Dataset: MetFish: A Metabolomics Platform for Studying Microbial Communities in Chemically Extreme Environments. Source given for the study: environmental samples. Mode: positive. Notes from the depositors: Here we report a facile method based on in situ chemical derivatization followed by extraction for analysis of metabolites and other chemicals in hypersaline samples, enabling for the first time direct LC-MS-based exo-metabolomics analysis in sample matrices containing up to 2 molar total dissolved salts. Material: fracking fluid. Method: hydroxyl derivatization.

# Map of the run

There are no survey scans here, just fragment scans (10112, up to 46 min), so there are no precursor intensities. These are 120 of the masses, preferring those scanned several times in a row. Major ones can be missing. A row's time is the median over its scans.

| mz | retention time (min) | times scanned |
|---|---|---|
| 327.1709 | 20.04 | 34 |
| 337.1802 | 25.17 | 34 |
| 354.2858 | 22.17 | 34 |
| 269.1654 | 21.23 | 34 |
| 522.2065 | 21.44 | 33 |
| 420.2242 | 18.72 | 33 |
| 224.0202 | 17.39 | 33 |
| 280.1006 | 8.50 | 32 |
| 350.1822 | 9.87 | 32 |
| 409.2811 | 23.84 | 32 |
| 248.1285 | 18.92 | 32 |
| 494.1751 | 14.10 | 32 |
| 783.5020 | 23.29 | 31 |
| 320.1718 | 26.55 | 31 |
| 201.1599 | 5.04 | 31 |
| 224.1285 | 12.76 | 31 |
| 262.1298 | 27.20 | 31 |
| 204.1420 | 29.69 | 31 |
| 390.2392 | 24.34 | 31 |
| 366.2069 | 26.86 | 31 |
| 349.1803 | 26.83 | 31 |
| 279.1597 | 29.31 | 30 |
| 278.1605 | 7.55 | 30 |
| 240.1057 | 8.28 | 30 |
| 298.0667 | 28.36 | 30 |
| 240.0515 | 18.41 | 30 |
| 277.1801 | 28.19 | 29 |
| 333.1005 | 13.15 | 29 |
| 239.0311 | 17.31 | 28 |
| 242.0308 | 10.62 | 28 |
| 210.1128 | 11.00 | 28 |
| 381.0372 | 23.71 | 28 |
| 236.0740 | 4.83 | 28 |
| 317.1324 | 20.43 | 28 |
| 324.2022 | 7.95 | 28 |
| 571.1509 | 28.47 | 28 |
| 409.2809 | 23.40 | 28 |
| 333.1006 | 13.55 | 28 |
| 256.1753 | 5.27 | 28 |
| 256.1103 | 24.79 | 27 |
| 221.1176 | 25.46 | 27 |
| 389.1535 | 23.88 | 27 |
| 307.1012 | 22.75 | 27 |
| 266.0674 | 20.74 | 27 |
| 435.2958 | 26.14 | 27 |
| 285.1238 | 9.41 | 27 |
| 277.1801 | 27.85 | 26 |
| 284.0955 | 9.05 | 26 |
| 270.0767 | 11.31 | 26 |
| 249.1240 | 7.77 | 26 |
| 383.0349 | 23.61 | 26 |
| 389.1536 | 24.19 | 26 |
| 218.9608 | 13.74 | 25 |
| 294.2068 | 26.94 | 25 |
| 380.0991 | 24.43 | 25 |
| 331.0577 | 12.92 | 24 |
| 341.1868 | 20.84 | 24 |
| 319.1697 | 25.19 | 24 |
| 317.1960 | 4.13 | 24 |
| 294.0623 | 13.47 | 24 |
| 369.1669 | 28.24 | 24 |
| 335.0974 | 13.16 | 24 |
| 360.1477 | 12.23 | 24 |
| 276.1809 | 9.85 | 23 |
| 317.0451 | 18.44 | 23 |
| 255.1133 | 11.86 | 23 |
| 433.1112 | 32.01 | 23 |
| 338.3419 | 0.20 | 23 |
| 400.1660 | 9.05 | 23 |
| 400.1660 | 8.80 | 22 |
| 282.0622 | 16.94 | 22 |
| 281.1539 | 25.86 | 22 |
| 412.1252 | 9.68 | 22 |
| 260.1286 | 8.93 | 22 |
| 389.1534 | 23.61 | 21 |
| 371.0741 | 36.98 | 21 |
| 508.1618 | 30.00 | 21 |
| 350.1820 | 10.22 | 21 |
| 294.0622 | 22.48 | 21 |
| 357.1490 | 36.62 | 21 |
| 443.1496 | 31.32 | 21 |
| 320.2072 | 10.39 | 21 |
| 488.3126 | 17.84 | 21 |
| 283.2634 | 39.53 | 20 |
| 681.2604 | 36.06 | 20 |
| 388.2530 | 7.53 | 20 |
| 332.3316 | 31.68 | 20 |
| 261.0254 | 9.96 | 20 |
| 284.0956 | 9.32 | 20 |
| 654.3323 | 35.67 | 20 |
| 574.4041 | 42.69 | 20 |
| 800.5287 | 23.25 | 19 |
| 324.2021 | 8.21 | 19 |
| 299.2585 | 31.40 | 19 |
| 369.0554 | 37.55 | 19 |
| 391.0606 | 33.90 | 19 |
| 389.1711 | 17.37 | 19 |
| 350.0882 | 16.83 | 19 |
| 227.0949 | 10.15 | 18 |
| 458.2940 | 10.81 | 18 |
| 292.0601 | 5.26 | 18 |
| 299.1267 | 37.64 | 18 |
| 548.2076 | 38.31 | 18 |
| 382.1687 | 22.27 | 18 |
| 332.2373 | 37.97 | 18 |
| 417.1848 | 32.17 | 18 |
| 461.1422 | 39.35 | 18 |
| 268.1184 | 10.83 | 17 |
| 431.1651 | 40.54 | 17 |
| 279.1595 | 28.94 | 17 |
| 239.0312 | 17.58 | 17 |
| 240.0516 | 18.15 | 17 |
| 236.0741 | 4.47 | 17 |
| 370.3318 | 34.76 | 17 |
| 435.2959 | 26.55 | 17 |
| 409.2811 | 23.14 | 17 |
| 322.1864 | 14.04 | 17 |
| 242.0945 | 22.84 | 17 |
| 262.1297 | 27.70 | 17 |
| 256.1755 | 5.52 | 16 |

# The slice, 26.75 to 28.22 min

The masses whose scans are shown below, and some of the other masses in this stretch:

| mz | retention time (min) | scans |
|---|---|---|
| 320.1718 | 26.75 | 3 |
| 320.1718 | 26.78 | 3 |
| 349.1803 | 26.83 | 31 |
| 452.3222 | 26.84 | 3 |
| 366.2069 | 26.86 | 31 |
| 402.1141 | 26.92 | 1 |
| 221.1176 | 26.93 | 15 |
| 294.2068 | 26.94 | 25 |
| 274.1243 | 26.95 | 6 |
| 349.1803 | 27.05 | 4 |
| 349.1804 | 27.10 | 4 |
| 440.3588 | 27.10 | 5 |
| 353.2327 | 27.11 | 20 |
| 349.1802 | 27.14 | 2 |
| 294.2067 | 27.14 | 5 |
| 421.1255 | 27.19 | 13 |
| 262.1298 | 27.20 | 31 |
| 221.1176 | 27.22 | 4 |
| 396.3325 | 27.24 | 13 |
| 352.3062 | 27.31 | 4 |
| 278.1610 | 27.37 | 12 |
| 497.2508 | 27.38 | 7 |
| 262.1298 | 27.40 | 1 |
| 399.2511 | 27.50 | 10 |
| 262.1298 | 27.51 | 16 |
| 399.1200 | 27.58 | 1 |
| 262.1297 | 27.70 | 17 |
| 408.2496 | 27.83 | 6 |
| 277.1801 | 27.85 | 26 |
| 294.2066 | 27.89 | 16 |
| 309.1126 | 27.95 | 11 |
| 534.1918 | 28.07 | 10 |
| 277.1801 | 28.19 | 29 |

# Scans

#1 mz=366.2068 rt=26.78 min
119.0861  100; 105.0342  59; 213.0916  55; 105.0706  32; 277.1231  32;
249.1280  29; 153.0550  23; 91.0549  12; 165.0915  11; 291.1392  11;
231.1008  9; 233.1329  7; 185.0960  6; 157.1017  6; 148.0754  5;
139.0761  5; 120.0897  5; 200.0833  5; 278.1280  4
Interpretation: Best ion formula, uncertain: C23H28NO3+.
Peaks: m/z 91.0549 C7H7+; m/z 105.0342 C7H5O+; m/z 105.0706 C8H9+; m/z 119.0861 C9H11+; m/z 139.0761 C8H11O2+; m/z 153.0550 C8H9O3+; m/z 157.1017 C12H13+; m/z 165.0915 C10H13O2+; m/z 213.0916 C14H13O2+ (loss of C9H15NO); m/z 233.1329 C18H17+ (loss of C5H11NO3); m/z 249.1280 C18H17O+ (loss of C5H11NO2); m/z 277.1231 C19H17O2+ (loss of C4H11NO); m/z 291.1392 C20H19O2+ (loss of C3H9NO)

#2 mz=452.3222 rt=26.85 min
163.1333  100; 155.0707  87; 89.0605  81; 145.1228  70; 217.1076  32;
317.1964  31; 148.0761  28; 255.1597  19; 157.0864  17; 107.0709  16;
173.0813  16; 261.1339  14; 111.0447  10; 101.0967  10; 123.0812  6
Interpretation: Composition C22H46NO8+; not identified further.
Peaks: m/z 89.0605 C4H9O2+; m/z 101.0967 C6H13O+; m/z 107.0709 C4H11O3+; m/z 111.0447 C6H7O2+; m/z 123.0812 C8H11O+; m/z 145.1228 C8H17O2+; m/z 155.0707 C8H11O3+; m/z 157.0864 C8H13O3+; m/z 163.1333 C8H19O3+; m/z 173.0813 C8H13O4+; m/z 217.1076 C10H17O5+

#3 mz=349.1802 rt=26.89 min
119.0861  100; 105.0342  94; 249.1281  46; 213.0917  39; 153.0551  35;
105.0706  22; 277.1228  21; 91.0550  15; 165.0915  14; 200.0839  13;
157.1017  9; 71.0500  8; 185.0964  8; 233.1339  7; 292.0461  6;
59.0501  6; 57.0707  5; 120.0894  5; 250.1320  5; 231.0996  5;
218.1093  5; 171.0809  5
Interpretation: Formula only (level 4): ion C23H25O3+; adduct uncertain.
Peaks: m/z 57.0707 C4H9+; m/z 59.0501 C3H7O+; m/z 71.0500 C4H7O+; m/z 91.0550 C7H7+; m/z 105.0342 C7H5O+; m/z 105.0706 C8H9+; m/z 119.0861 C9H11+; m/z 153.0551 C8H9O3+ (loss of C15H16); m/z 157.1017 C12H13+ (loss of C11H12O3); m/z 165.0915 C10H13O2+ (loss of C13H12O); m/z 171.0809 C12H11O+ (loss of C11H14O2); m/z 185.0964 C13H13O+ (loss of C10H12O2); m/z 200.0839 C13H12O2+•; m/z 213.0917 C14H13O2+ (loss of C9H12O); m/z 233.1339 C18H17+ (loss of C5H8O3); m/z 249.1281 C18H17O+ (loss of C5H8O2)

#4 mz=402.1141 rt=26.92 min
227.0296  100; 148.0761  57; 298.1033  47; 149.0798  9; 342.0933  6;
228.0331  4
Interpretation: C16H18F6NO4+; most likely C16H17F6NO4 as [M+H]+. No structure assigned. Class: Carboxylic acids and derivatives.
Candidates for C16H17F6NO4 [M+H]+, with the chance of each: COC(=O)C(NC(=O)OCc1cc(C(F)(F)F)cc(C(F)(F)F)c1)C(C)C (in silico) 0.16; CCCC(NC(=O)OCc1cc(C(F)(F)F)cc(C(F)(F)F)c1)C(=O)OC (in silico) 0.03; something else 0.81
Peaks: m/z 148.0761 C9H10NO+; m/z 227.0296 C9H5F6+ (loss of C7H13NO4); m/z 298.1033 C13H14F6N+ (loss of C3H4O4); m/z 342.0933 C14H14F6NO2+ (loss of C2H4O2)

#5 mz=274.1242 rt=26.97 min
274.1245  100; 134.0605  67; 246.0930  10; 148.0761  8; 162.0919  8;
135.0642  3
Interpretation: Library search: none. Candidate ion formulas, none certain: C16H17FNO2+ 0.37. Neutral losses: C2H4 to 246.0930.

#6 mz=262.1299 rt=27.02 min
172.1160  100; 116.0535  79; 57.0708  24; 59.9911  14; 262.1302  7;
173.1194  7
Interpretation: C12H24NOS2+; most likely C12H23NOS2 as [M+H]+. No structure assigned.
Candidates for C12H23NOS2 [M+H]+, with the chance of each: CCCCN(CCCC)C(=S)SCC(C)=O (in silico) 0.15; CCCCN(CCCC)C(=S)SCC1CO1 (in silico) 0.03; something else 0.82
Peaks: m/z 57.0708 C4H9+; m/z 59.9911 CH2NS+; m/z 116.0535 C5H10NS+ (loss of C7H14OS); m/z 172.1160 C9H18NS+ (loss of C3H6OS); m/z 262.1302 precursor

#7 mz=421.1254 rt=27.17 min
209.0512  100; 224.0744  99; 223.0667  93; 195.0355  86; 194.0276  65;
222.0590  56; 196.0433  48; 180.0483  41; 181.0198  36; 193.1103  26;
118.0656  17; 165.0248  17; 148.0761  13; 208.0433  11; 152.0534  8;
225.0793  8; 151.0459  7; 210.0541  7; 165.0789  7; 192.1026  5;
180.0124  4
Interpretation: Best ion formula, uncertain: C20H25N2O4S2+.
Peaks: m/z 118.0656 C8H8N+; m/z 148.0761 C9H10NO+; m/z 152.0534 C8H10NS+; m/z 165.0248 C8H7NOS+•; m/z 180.0124 C8H6NO2S+; m/z 180.0483 C9H10NOS+; m/z 181.0198 C8H7NO2S+•; m/z 192.1026 C11H14NO2+; m/z 193.1103 C11H15NO2+•; m/z 194.0276 C9H8NO2S+; m/z 195.0355 C9H9NO2S+•; m/z 196.0433 C9H10NO2S+; m/z 208.0433 C10H10NO2S+; m/z 209.0512 C10H11NO2S+•; m/z 222.0590 C11H12NO2S+ (loss of C9H13NO2S); m/z 223.0667 C11H13NO2S+•; m/z 224.0744 C11H14NO2S+ (loss of C9H11NO2S)

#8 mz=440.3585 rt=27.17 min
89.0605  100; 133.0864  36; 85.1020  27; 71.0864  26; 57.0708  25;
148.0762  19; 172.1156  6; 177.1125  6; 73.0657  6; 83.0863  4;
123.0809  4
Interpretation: [M+NH4]+ of C22H46O7; a weak lead is CCCCCCCCCCOCCOCCOCCOCCOCCOCCO or something close to it. Class: Organooxygen compounds.
Candidates for C22H46O7 [M+NH4]+, with the chance of each: CCCCCCCCCCOCCOCCOCCOCCOCCOCCO 0.36; CC(C)CCCCCCCOCCOCCOCCOCCOCCOCCO 0.06; something else 0.58
Peaks: m/z 57.0708 C4H9+; m/z 71.0864 C5H11+; m/z 73.0657 C4H9O+; m/z 83.0863 C6H11+; m/z 85.1020 C6H13+; m/z 89.0605 C4H9O2+; m/z 123.0809 C8H11O+; m/z 133.0864 C6H13O3+; m/z 177.1125 C8H17O4+

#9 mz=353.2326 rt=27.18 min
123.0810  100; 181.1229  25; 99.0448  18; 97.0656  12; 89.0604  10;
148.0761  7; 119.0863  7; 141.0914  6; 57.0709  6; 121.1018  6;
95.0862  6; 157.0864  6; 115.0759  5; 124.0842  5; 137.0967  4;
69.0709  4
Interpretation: C20H33O5+; most likely C20H32O5 as [M+H]+. No structure assigned.
Peaks: m/z 57.0709 C4H9+; m/z 69.0709 C5H9+; m/z 95.0862 C7H11+; m/z 97.0656 C6H9O+; m/z 99.0448 C5H7O2+; m/z 115.0759 C6H11O2+; m/z 119.0863 C9H11+; m/z 121.1018 C9H13+; m/z 123.0810 C8H11O+; m/z 137.0967 C9H13O+; m/z 141.0914 C8H13O2+; m/z 157.0864 C8H13O3+ (loss of C12H20O2); m/z 181.1229 C11H17O2+ (loss of C9H16O3)

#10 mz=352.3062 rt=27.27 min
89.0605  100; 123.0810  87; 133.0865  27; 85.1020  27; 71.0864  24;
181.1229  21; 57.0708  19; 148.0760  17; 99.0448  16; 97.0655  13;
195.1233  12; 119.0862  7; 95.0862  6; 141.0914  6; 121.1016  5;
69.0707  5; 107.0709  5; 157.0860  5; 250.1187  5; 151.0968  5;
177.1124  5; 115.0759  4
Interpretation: Best ion formula, uncertain: C18H42NO5+. Class: Organooxygen compounds.
Candidates for C18H38O5 [M+NH4]+, with the chance of each: 2-[2-[2-(2-decoxyethoxy)ethoxy]ethoxy]ethanol, CCCCCCCCCCOCCOCCOCCOCCO 0.38; 2-[2-[2-[2-(2-methylnonoxy)ethoxy]ethoxy]ethoxy]ethanol, CCCCCCCC(C)COCCOCCOCCOCCO 0.05; 2-[2-[2-[2-(7-methylnonoxy)ethoxy]ethoxy]ethoxy]ethanol, CCC(C)CCCCCCOCCOCCOCCOCCO 0.04; 2-[2-[2-[2-(4-methylnonoxy)ethoxy]ethoxy]ethoxy]ethanol, CCCCCC(C)CCCOCCOCCOCCOCCO 0.04; 2-[2-(2-dodecylperoxyethoxy)ethoxy]ethanol, CCCCCCCCCCCCOOCCOCCOCCO 0.04; something else 0.45
Peaks: m/z 57.0708 C4H9+; m/z 69.0707 C5H9+; m/z 71.0864 C5H11+; m/z 85.1020 C6H13+; m/z 95.0862 C7H11+; m/z 97.0655 C6H9O+; m/z 99.0448 C5H7O2+; m/z 107.0709 C4H11O3+; m/z 115.0759 C6H11O2+; m/z 119.0862 C9H11+; m/z 121.1016 C9H13+; m/z 123.0810 C8H11O+; m/z 141.0914 C8H13O2+; m/z 151.0968 C6H15O4+; m/z 157.0860 C8H13O3+; m/z 181.1229 C11H17O2+; m/z 195.1233 C8H19O5+ (loss of C10H23N)

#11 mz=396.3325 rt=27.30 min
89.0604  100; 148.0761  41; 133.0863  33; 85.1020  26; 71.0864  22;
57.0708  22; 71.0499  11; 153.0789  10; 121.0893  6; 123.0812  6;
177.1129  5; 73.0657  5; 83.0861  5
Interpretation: [M+NH4]+ of C20H42O6; a weak lead is 2-[2-[2-[2-(2-decoxyethoxy)ethoxy]ethoxy]ethoxy]ethanol, CCCCCCCCCCOCCOCCOCCOCCOCCO or something close to it. Class: Organooxygen compounds.
Candidates for C20H42O6 [M+NH4]+, with the chance of each: 2-[2-[2-[2-(2-decoxyethoxy)ethoxy]ethoxy]ethoxy]ethanol, CCCCCCCCCCOCCOCCOCCOCCOCCO 0.36; CCCCC(C)CCCCOCCOCCOCCOCCOCCO 0.06; CCCCCCC(C)CCOCCOCCOCCOCCOCCO 0.05; CC(C)CCCCCCCOCCOCCOCCOCCOCCO 0.04; CCCCCC(C)CCCOCCOCCOCCOCCOCCO 0.04; something else 0.45
Peaks: m/z 57.0708 C4H9+; m/z 71.0499 C4H7O+; m/z 71.0864 C5H11+; m/z 73.0657 C4H9O+; m/z 83.0861 C6H11+; m/z 85.1020 C6H13+; m/z 89.0604 C4H9O2+; m/z 123.0812 C8H11O+; m/z 133.0863 C6H13O3+; m/z 177.1129 C8H17O4+

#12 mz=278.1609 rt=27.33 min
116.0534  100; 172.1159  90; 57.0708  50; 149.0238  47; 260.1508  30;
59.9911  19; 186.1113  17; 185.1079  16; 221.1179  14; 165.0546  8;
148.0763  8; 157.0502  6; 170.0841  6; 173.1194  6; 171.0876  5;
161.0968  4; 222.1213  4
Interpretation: C13H28NOS2+; most likely C13H27NOS2 as [M+H]+. No structure assigned.
Peaks: m/z 57.0708 C4H9+; m/z 59.9911 CH2NS+; m/z 116.0534 C5H10NS+ (loss of C8H18OS); m/z 172.1159 C9H18NS+ (loss of C4H10OS); m/z 260.1508 C13H26NS2+ (loss of H2O)

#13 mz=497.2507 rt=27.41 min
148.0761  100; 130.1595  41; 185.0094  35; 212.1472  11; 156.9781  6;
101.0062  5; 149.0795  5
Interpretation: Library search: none. Candidate ion formulas, none certain: C25H41N2O4S2+ 0.26. Fragments with one fitting formula: 130.1595 C8H20N+.

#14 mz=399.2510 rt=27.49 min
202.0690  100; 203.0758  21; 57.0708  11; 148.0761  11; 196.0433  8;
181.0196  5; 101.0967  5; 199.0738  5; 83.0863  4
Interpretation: Composition C18H40O7P+; not identified further. Much of the strong signal is not assigned to this ion.

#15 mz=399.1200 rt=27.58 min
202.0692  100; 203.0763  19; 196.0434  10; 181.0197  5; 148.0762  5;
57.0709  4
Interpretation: Best ion formula, uncertain: C21H23N2O2S2+.
Peaks: m/z 57.0709 C4H9+; m/z 148.0762 C9H10NO+; m/z 196.0434 C9H10NO2S+; m/z 202.0692 C12H12NS+ (loss of C9H11NO2S)

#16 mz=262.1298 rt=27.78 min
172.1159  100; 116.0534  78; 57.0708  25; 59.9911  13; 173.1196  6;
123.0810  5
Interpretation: C12H24NOS2+; most likely C12H23NOS2 as [M+H]+. No structure assigned.
Candidates for C12H23NOS2 [M+H]+, with the chance of each: CCCCN(CCCC)C(=S)SCC(C)=O (in silico) 0.15; CCCCN(CCCC)C(=S)SCC1CO1 (in silico) 0.03; something else 0.82
Peaks: m/z 57.0708 C4H9+; m/z 59.9911 CH2NS+; m/z 116.0534 C5H10NS+ (loss of C7H14OS); m/z 123.0810 C8H11O+; m/z 172.1159 C9H18NS+ (loss of C3H6OS)

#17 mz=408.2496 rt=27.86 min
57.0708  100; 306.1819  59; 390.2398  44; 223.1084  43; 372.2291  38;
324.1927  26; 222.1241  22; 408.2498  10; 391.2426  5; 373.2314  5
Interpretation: Best ion formula, uncertain: C21H34N3O5+.
Peaks: m/z 57.0708 C4H9+; m/z 222.1241 C11H16N3O2+ (loss of C10H18O3); m/z 223.1084 C11H15N2O3+ (loss of C10H19NO2); m/z 306.1819 C16H24N3O3+ (loss of C5H10O2); m/z 324.1927 C16H26N3O4+ (loss of C5H8O); m/z 372.2291 C21H30N3O3+ (loss of 2 H2O); m/z 390.2398 C21H32N3O4+ (loss of H2O); m/z 408.2498 precursor

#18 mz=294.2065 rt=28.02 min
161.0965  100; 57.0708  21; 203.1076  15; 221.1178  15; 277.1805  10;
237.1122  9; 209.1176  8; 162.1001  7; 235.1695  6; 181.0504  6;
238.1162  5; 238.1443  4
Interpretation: C17H28NO3+; most likely C17H24O3 as [M+NH4]+. No structure assigned.
Peaks: m/z 57.0708 C4H9+; m/z 161.0965 C11H13O+ (loss of C6H15NO2); m/z 209.1176 C12H17O3+ (loss of C5H11N); m/z 221.1178 C13H17O3+ (loss of C4H11N); m/z 238.1443 C13H20NO3+ (loss of C4H8); m/z 277.1805 C17H25O3+ (loss of NH3)

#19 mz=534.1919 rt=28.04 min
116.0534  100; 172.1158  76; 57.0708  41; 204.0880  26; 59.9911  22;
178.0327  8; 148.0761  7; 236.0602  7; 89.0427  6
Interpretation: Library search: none. Candidate ion formulas, none certain: C25H32N3O8S+ 0.10. Fragments with one fitting formula: 57.0708 C4H9+.

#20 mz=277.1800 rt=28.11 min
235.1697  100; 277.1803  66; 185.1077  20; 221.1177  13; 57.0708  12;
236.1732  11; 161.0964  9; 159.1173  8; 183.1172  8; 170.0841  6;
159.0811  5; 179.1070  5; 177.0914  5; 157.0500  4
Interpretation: C17H25O3+; most likely C17H24O3 as [M+H]+. No structure assigned.
Peaks: m/z 57.0708 C4H9+; m/z 159.0811 C11H11O+ (loss of C6H14O2); m/z 159.1173 C12H15+ (loss of C5H10O3); m/z 161.0964 C11H13O+ (loss of C6H12O2); m/z 177.0914 C11H13O2+ (loss of C6H12O); m/z 179.1070 C11H15O2+ (loss of C6H10O); m/z 183.1172 C14H15+; m/z 221.1177 C13H17O3+ (loss of C4H8); m/z 235.1697 C15H23O2+ (loss of C2H2O); m/z 277.1803 precursor

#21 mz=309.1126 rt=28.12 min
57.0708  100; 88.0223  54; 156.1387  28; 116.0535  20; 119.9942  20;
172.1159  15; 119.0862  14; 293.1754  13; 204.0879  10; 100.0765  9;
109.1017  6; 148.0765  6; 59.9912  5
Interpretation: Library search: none. Candidate ion formulas, none certain: C11H21N2O6S+ 0.09. Fragments with one fitting formula: 119.0862 C9H11+, 109.1017 C8H13+, 100.0765 C5H10NO+, 57.0708 C4H9+.

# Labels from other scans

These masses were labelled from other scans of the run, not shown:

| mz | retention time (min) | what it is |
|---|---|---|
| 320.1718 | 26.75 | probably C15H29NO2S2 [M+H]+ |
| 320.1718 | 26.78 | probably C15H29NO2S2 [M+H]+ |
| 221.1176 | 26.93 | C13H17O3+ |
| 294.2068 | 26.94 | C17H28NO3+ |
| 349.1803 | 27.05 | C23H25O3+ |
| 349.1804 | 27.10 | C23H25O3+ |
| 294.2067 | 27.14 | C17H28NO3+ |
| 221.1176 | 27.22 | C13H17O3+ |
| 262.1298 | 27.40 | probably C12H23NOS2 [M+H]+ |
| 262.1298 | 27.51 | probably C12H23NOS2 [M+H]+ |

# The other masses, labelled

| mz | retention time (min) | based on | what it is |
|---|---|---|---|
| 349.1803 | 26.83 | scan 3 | C23H25O3+ |
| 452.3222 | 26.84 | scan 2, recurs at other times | C22H46NO8+ (perhaps background, or a peak's tail) |
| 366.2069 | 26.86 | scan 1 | tentatively C23H28NO3+ |
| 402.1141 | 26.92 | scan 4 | probably C16H17F6NO4 [M+H]+ |
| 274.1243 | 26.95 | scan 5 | unknown |
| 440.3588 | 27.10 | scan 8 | tentatively CCCCCCCCCCOCCOCCOCCOCCOCCOCCO or an isomer, C22H46O7 [M+NH4]+, usually a lab contaminant |
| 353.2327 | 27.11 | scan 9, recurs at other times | probably C20H32O5 [M+H]+ (perhaps background, or a peak's tail) |
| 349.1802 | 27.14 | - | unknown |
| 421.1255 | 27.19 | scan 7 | tentatively C20H25N2O4S2+ |
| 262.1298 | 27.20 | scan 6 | probably C12H23NOS2 [M+H]+ |
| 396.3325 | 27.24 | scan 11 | tentatively 2-[2-[2-[2-(2-decoxyethoxy)ethoxy]ethoxy]ethoxy]ethanol or an isomer, C20H42O6 [M+NH4]+, usually a lab contaminant |
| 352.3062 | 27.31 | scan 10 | tentatively C18H42NO5+ |
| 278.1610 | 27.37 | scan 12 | probably C13H27NOS2 [M+H]+ |
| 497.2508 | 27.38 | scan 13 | unknown |
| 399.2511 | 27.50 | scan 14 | probably C18H40O7P+ (the spectrum may be mixed) |
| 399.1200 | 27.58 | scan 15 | tentatively C21H23N2O2S2+ |
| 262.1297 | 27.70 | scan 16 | probably C12H23NOS2 [M+H]+ |
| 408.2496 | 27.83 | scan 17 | tentatively C21H34N3O5+ |
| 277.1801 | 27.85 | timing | probably [M+H]+ of the molecule that gives 294.2066 (C17H24O3) |
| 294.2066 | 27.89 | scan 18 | probably C17H24O3 [M+NH4]+ |
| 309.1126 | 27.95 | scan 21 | unknown |
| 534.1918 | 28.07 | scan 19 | unknown |
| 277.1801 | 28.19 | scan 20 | probably C17H24O3 [M+H]+ |

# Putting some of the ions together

- At 27.89 min, 2 masses probably come from one molecule, C17H24O3: 294.2066 [M+NH4]+ and 277.1801 [M+H]+.